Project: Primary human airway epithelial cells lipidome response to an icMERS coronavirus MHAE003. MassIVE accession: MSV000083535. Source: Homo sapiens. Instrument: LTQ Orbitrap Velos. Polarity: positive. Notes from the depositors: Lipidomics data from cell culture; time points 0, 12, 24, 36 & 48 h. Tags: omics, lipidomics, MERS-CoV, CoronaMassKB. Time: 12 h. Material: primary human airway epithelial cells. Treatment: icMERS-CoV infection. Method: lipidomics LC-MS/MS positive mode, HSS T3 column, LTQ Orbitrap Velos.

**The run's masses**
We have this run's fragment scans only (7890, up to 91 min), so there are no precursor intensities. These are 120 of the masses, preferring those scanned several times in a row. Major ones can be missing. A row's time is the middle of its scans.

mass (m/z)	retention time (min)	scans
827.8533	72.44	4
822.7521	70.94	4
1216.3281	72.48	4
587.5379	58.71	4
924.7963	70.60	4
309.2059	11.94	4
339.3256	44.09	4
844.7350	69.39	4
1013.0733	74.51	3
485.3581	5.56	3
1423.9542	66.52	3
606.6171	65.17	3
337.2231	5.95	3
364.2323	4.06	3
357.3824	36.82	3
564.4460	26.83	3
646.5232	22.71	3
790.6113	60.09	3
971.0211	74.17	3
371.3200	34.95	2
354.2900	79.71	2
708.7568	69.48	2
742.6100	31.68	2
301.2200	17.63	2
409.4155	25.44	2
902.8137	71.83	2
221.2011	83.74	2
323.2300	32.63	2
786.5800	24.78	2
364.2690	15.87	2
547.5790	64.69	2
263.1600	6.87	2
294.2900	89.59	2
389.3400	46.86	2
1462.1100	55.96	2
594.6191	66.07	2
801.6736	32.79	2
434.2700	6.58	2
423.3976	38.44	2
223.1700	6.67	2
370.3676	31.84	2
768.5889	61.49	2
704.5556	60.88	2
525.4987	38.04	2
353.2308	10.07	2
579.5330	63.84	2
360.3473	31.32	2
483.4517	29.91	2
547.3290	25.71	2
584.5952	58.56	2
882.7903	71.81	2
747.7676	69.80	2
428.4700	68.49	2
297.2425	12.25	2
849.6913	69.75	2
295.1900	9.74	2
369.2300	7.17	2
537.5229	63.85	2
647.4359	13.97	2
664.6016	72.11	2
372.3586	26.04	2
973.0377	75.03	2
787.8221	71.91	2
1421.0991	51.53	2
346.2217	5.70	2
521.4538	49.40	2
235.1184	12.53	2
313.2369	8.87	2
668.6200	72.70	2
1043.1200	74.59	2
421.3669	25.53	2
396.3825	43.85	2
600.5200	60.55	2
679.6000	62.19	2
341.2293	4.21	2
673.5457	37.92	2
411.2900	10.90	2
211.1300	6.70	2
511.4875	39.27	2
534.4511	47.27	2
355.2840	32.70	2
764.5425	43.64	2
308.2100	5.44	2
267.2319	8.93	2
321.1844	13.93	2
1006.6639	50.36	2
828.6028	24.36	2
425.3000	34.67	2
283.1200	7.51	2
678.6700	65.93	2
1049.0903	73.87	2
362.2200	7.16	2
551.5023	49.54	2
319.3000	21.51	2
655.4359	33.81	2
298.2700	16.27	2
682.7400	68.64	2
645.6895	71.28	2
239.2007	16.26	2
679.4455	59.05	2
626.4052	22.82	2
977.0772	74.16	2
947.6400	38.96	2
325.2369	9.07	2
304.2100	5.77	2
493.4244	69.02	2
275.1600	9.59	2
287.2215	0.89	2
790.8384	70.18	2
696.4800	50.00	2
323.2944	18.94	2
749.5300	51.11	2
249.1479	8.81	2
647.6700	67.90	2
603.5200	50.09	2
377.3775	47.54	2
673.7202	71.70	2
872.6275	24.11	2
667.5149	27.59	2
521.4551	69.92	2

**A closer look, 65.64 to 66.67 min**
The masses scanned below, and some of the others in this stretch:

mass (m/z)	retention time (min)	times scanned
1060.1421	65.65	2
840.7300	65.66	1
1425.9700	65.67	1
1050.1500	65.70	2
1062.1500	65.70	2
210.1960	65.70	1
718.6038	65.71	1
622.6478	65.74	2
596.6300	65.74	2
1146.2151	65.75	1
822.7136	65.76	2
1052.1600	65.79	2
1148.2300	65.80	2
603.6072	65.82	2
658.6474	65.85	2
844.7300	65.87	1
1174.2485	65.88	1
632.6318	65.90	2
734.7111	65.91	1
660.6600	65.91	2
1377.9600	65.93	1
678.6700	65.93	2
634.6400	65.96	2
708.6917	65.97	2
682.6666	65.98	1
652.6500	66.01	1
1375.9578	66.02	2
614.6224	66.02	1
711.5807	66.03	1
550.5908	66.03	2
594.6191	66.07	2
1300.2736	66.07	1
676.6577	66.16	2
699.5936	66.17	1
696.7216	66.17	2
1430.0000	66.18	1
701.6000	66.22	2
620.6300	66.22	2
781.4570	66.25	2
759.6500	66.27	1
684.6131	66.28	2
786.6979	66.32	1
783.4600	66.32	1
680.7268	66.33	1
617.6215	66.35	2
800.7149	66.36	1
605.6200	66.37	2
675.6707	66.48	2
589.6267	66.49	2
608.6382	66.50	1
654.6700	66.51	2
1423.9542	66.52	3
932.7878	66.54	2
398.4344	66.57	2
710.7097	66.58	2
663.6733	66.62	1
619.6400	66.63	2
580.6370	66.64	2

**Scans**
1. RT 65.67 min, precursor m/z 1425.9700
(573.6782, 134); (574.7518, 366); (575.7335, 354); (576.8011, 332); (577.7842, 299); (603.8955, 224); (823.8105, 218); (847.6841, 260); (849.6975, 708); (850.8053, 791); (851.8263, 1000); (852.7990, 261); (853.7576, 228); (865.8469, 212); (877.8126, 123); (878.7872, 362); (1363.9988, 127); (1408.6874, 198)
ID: Tentative composition C77H144NaO17P2+. A better scan would help confirm this. Much of the strong signal is not assigned to this ion.

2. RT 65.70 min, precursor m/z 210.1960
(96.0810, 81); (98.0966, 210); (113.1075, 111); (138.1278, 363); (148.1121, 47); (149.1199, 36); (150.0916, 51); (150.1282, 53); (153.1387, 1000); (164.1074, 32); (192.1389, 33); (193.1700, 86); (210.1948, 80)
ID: Ion C12H24N3+, likely [M+H]+ of C12H23N3; structure open. Estimated probability 0.85.
Peak assignments:
- 210.1948 precursor
- 193.1700 C12H21N2+
- 153.1387 C9H17N2+
- 150.1282 C10H16N+
- 138.1278 C9H16N+
- 113.1075 C6H13N2+
- 98.0966 C6H12N+
- 96.0810 C6H10N+

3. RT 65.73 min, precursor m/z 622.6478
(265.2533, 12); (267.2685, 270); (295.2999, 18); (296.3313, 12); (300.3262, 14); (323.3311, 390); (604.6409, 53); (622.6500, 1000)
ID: Tentative composition C41H84NO2+. Estimated probability 0.86.
Peak assignments:
- 622.6500 precursor
- 604.6409 C41H82NO+
- 323.3311 C22H43O+
- 295.2999 C20H39O+
- 267.2685 C18H35O+

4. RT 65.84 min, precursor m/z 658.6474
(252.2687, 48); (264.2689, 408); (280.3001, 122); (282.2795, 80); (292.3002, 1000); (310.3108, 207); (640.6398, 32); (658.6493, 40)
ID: ceramide; Cer 44:2;O2; C44H85NO3; [M+H-H2O]+.
Peak assignments:
- 658.6493 precursor
- 310.3108 C20H40NO+
- 292.3002 C20H38N+
- 282.2795 C18H36NO+
- 280.3001 C19H38N+
- 264.2689 C18H34N+
- 252.2687 C17H34N+

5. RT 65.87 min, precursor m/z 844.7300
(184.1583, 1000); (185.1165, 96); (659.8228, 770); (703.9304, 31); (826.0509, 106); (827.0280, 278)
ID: Tentative composition C49H100N2O6P+. The selected precursor is its M+1 isotope peak.

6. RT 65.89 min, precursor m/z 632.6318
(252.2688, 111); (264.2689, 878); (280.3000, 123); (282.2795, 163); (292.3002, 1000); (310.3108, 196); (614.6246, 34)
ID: Cer 42:1;O2, C42H83NO3, [M+H-H2O]+; ceramide by its class-specific fragments.
Peak assignments:
- 310.3108 C20H40NO+
- 292.3002 C20H38N+
- 282.2795 C18H36NO+
- 280.3000 C19H38N+
- 264.2689 C18H34N+
- 252.2688 C17H34N+

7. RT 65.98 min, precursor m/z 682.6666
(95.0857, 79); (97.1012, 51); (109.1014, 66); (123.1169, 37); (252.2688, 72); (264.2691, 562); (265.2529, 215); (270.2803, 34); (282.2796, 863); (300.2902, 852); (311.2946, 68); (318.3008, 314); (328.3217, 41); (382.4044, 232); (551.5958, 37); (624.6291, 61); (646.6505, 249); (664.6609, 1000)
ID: Ion C43H88NO4+, likely [M+H]+ of C43H87NO4; structure open. Estimated probability 0.99. Likely class: Sphingolipids.
Peak assignments:
- 664.6609 C43H86NO3+
- 646.6505 C43H84NO2+
- 624.6291 C40H82NO3+
- 382.4044 C25H52NO+
- 328.3217 C20H42NO2+
- 318.3008 C18H40NO3+
- 311.2946 C20H39O2+
- 300.2902 C18H38NO2+
- 282.2796 C18H36NO+
- 265.2529 C18H33O+
- 264.2691 C18H34N+
- 252.2688 C17H34N+
- 109.1014 C8H13+
- 97.1012 C7H13+
- 95.0857 C7H11+

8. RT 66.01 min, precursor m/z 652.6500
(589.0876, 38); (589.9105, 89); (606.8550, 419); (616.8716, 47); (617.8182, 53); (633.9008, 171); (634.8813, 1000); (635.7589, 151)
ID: Reads as inorganic or metal-containing ion. Estimated probability 0.65.

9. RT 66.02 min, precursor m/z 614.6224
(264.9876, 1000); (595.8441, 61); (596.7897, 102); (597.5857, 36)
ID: Reads as inorganic or metal-containing ion. Estimated probability 0.65.

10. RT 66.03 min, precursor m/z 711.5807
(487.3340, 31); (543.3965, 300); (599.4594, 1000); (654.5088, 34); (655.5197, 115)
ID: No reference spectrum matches. Formula candidates: C48H75N2O2+, score 0.12. Precursor loses C4H8 to 655.5197.

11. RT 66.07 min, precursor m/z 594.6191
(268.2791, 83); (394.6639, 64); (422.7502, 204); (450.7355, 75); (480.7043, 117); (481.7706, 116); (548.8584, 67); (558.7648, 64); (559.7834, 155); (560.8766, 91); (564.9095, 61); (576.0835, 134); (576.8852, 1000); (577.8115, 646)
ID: Reads as inorganic or metal-containing ion. Estimated probability 0.65.

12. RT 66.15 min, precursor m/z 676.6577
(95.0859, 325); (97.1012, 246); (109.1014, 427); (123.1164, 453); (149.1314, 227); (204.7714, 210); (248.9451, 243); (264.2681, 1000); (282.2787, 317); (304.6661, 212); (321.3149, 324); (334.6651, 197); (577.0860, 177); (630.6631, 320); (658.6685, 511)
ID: Fragments are those of a ceramide. Mass fits Cer 18:1;O2/26:1, C44H85NO3, as [M+H]+.
Peak assignments:
- 321.3149 C22H41O+
- 282.2787 C18H36NO+
- 264.2681 C18H34N+
- 123.1164 C9H15+
- 109.1014 C8H13+
- 97.1012 C7H13+
- 95.0859 C7H11+

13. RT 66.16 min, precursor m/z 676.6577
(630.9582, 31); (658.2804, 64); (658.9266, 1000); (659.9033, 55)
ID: Reads as inorganic or metal-containing ion. Estimated probability 0.65.

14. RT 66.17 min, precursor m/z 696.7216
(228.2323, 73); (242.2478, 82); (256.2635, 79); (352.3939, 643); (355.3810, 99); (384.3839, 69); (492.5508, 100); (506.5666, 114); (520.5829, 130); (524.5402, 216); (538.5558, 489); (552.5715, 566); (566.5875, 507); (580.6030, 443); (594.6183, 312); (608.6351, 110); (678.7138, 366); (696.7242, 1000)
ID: Reads as inorganic or metal-containing ion. Estimated probability 0.80.

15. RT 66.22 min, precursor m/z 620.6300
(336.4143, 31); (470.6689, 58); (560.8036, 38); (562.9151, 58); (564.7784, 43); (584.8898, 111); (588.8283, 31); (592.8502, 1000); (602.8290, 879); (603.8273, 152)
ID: Reads as inorganic or metal-containing ion. Estimated probability 0.80.

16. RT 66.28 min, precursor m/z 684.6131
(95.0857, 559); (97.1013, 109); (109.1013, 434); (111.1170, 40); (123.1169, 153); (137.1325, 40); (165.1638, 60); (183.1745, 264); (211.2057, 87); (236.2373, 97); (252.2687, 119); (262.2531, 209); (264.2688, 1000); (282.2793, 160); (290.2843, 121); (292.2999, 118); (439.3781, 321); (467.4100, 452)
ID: The ion is C41H82NO6+. Estimated probability 1.00. Likely class: Glycerolipids.
Peak assignments:
- 467.4100 C29H55O4+
- 439.3781 C27H51O4+
- 292.2999 C20H38N+
- 290.2843 C20H36N+
- 282.2793 C18H36NO+
- 264.2688 C18H34N+
- 262.2531 C18H32N+
- 252.2687 C17H34N+
- 236.2373 C16H30N+
- 211.2057 C14H27O+
- 183.1745 C12H23O+
- 165.1638 C12H21+
- 137.1325 C10H17+
- 123.1169 C9H15+
- 109.1013 C8H13+
- 97.1013 C7H13+
- 95.0857 C7H11+

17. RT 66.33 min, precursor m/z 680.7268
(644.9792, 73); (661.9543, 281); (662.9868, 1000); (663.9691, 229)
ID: Reads as inorganic or metal-containing ion. Estimated probability 0.80.

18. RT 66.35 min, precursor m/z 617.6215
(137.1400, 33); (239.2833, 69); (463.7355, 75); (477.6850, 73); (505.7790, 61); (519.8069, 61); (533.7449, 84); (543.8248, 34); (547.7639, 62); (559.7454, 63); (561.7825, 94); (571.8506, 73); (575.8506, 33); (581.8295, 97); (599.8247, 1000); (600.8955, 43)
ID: Reads as inorganic or metal-containing ion. Estimated probability 0.65.

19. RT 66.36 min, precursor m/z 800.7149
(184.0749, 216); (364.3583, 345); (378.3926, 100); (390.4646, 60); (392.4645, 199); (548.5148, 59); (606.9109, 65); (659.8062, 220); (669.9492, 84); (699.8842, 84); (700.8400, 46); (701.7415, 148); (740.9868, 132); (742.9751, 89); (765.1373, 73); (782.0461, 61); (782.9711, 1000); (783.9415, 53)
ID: Tentative composition C51H94NO5+. A better scan would help confirm this. Much of the strong signal is not assigned to this ion.

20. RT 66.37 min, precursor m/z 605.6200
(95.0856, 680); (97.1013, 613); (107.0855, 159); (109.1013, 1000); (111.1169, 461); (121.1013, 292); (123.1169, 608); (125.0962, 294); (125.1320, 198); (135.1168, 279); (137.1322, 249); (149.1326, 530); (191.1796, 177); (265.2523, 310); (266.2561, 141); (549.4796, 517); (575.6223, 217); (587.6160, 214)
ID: Ion C41H81O2+, likely [M+H]+ of C41H80O2; structure open. Estimated probability 0.75.
Peak assignments:
- 265.2523 C18H33O+
- 191.1796 C14H23+
- 149.1326 C11H17+
- 137.1322 C10H17+
- 135.1168 C10H15+
- 125.1320 C9H17+
- 125.0962 C8H13O+
- 123.1169 C9H15+
- 121.1013 C9H13+
- 111.1169 C8H15+
- 109.1013 C8H13+
- 107.0855 C8H11+
- 97.1013 C7H13+
- 95.0856 C7H11+

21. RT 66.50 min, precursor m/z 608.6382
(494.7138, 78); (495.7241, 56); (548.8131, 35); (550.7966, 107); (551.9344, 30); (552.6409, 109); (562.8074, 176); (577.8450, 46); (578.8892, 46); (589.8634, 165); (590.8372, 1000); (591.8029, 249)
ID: Reads as inorganic or metal-containing ion. Estimated probability 0.65.

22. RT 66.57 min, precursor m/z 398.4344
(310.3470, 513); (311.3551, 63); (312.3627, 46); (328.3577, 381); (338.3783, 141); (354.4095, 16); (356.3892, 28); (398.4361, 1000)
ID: Ion C26H56NO+, likely [M+H]+ of C26H55NO; structure open. Estimated probability 0.74.
Peak assignments:
- 398.4361 precursor
- 356.3892 C23H50NO+
- 338.3783 C23H48N+
- 328.3577 C21H46NO+
- 312.3627 C21H46N+
- 310.3470 C21H44N+
Chance of each structure for C26H55NO [M+H]+:
- N,N-dibutyloctadecan-1-amine oxide, CCCCCCCCCCCCCCCCCC[N+]([O-])(CCCC)CCCC: 0.06
- N,N-di(propan-2-yl)icosan-1-amine oxide, CCCCCCCCCCCCCCCCCCCC[N+]([O-])(C(C)C)C(C)C: 0.04
- other: 0.90

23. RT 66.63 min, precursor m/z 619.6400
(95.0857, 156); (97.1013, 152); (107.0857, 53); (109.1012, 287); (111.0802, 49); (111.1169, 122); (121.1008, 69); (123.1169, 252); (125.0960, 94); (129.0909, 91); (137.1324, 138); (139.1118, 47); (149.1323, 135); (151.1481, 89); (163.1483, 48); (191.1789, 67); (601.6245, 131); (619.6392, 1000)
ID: Ion C42H83O2+, likely [M+H]+ of C42H82O2; structure open. Estimated probability 0.86.
Peak assignments:
- 619.6392 precursor
- 191.1789 C14H23+
- 163.1483 C12H19+
- 151.1481 C11H19+
- 149.1323 C11H17+
- 139.1118 C9H15O+
- 137.1324 C10H17+
- 129.0909 C7H13O2+
- 125.0960 C8H13O+
- 123.1169 C9H15+
- 121.1008 C9H13+
- 111.1169 C8H15+
- 111.0802 C7H11O+
- 109.1012 C8H13+
- 107.0857 C8H11+
- 97.1013 C7H13+
- 95.0857 C7H11+

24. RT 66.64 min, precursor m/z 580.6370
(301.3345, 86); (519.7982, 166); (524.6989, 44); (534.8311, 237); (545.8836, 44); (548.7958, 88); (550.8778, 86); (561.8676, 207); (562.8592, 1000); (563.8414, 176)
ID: Reads as inorganic or metal-containing ion. Estimated probability 0.65.

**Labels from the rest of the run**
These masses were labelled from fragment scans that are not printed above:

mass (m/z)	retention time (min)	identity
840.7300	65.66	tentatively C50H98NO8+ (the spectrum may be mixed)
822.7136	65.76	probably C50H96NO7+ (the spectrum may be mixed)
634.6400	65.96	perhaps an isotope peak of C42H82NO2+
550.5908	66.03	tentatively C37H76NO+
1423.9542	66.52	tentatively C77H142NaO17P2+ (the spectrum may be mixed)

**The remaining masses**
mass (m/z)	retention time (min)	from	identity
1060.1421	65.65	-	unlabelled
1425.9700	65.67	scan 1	tentatively C77H144NaO17P2+ (the spectrum may be mixed)
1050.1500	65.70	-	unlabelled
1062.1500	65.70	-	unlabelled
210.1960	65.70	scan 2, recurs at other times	probably C12H23N3 [M+H]+ (perhaps background, or a peak's tail)
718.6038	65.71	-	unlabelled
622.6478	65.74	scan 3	tentatively C41H84NO2+
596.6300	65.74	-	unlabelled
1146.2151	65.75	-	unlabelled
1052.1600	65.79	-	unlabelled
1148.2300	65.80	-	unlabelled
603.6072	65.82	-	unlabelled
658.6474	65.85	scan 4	Cer 44:2;O2, C44H85NO3 [M+H-H2O]+
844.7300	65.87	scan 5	perhaps an isotope peak of C49H100N2O6P+
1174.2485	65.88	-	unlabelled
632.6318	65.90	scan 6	Cer 42:1;O2, C42H83NO3 [M+H-H2O]+
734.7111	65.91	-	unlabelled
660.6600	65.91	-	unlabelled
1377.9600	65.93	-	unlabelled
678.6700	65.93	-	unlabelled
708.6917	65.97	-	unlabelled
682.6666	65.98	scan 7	probably C43H87NO4 [M+H]+
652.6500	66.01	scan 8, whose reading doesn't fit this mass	unlabelled
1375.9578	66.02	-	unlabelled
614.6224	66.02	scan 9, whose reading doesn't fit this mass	unlabelled
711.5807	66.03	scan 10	unlabelled
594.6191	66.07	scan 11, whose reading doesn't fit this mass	unlabelled
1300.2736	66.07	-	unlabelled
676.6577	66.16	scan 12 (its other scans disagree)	Cer 18:1;O2/26:1, C44H85NO3 [M+H]+
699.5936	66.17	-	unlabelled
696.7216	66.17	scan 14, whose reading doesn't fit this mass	unlabelled
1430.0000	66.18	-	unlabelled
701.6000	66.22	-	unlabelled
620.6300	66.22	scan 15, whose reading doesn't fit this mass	unlabelled
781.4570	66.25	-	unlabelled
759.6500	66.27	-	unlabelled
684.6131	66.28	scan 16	C41H82NO6+
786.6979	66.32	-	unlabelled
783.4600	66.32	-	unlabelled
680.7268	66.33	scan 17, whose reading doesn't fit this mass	unlabelled
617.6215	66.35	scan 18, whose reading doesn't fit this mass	unlabelled
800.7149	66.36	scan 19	tentatively C51H94NO5+ (the spectrum may be mixed)
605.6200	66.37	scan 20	probably C41H80O2 [M+H]+
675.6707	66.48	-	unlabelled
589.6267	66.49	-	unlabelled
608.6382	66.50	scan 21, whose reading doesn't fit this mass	unlabelled
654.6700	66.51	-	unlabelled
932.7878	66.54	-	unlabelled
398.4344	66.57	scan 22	probably C26H55NO [M+H]+
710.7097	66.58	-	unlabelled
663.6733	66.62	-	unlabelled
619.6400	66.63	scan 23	probably C42H82O2 [M+H]+
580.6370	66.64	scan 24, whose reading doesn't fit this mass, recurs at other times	unlabelled (perhaps background, or a peak's tail)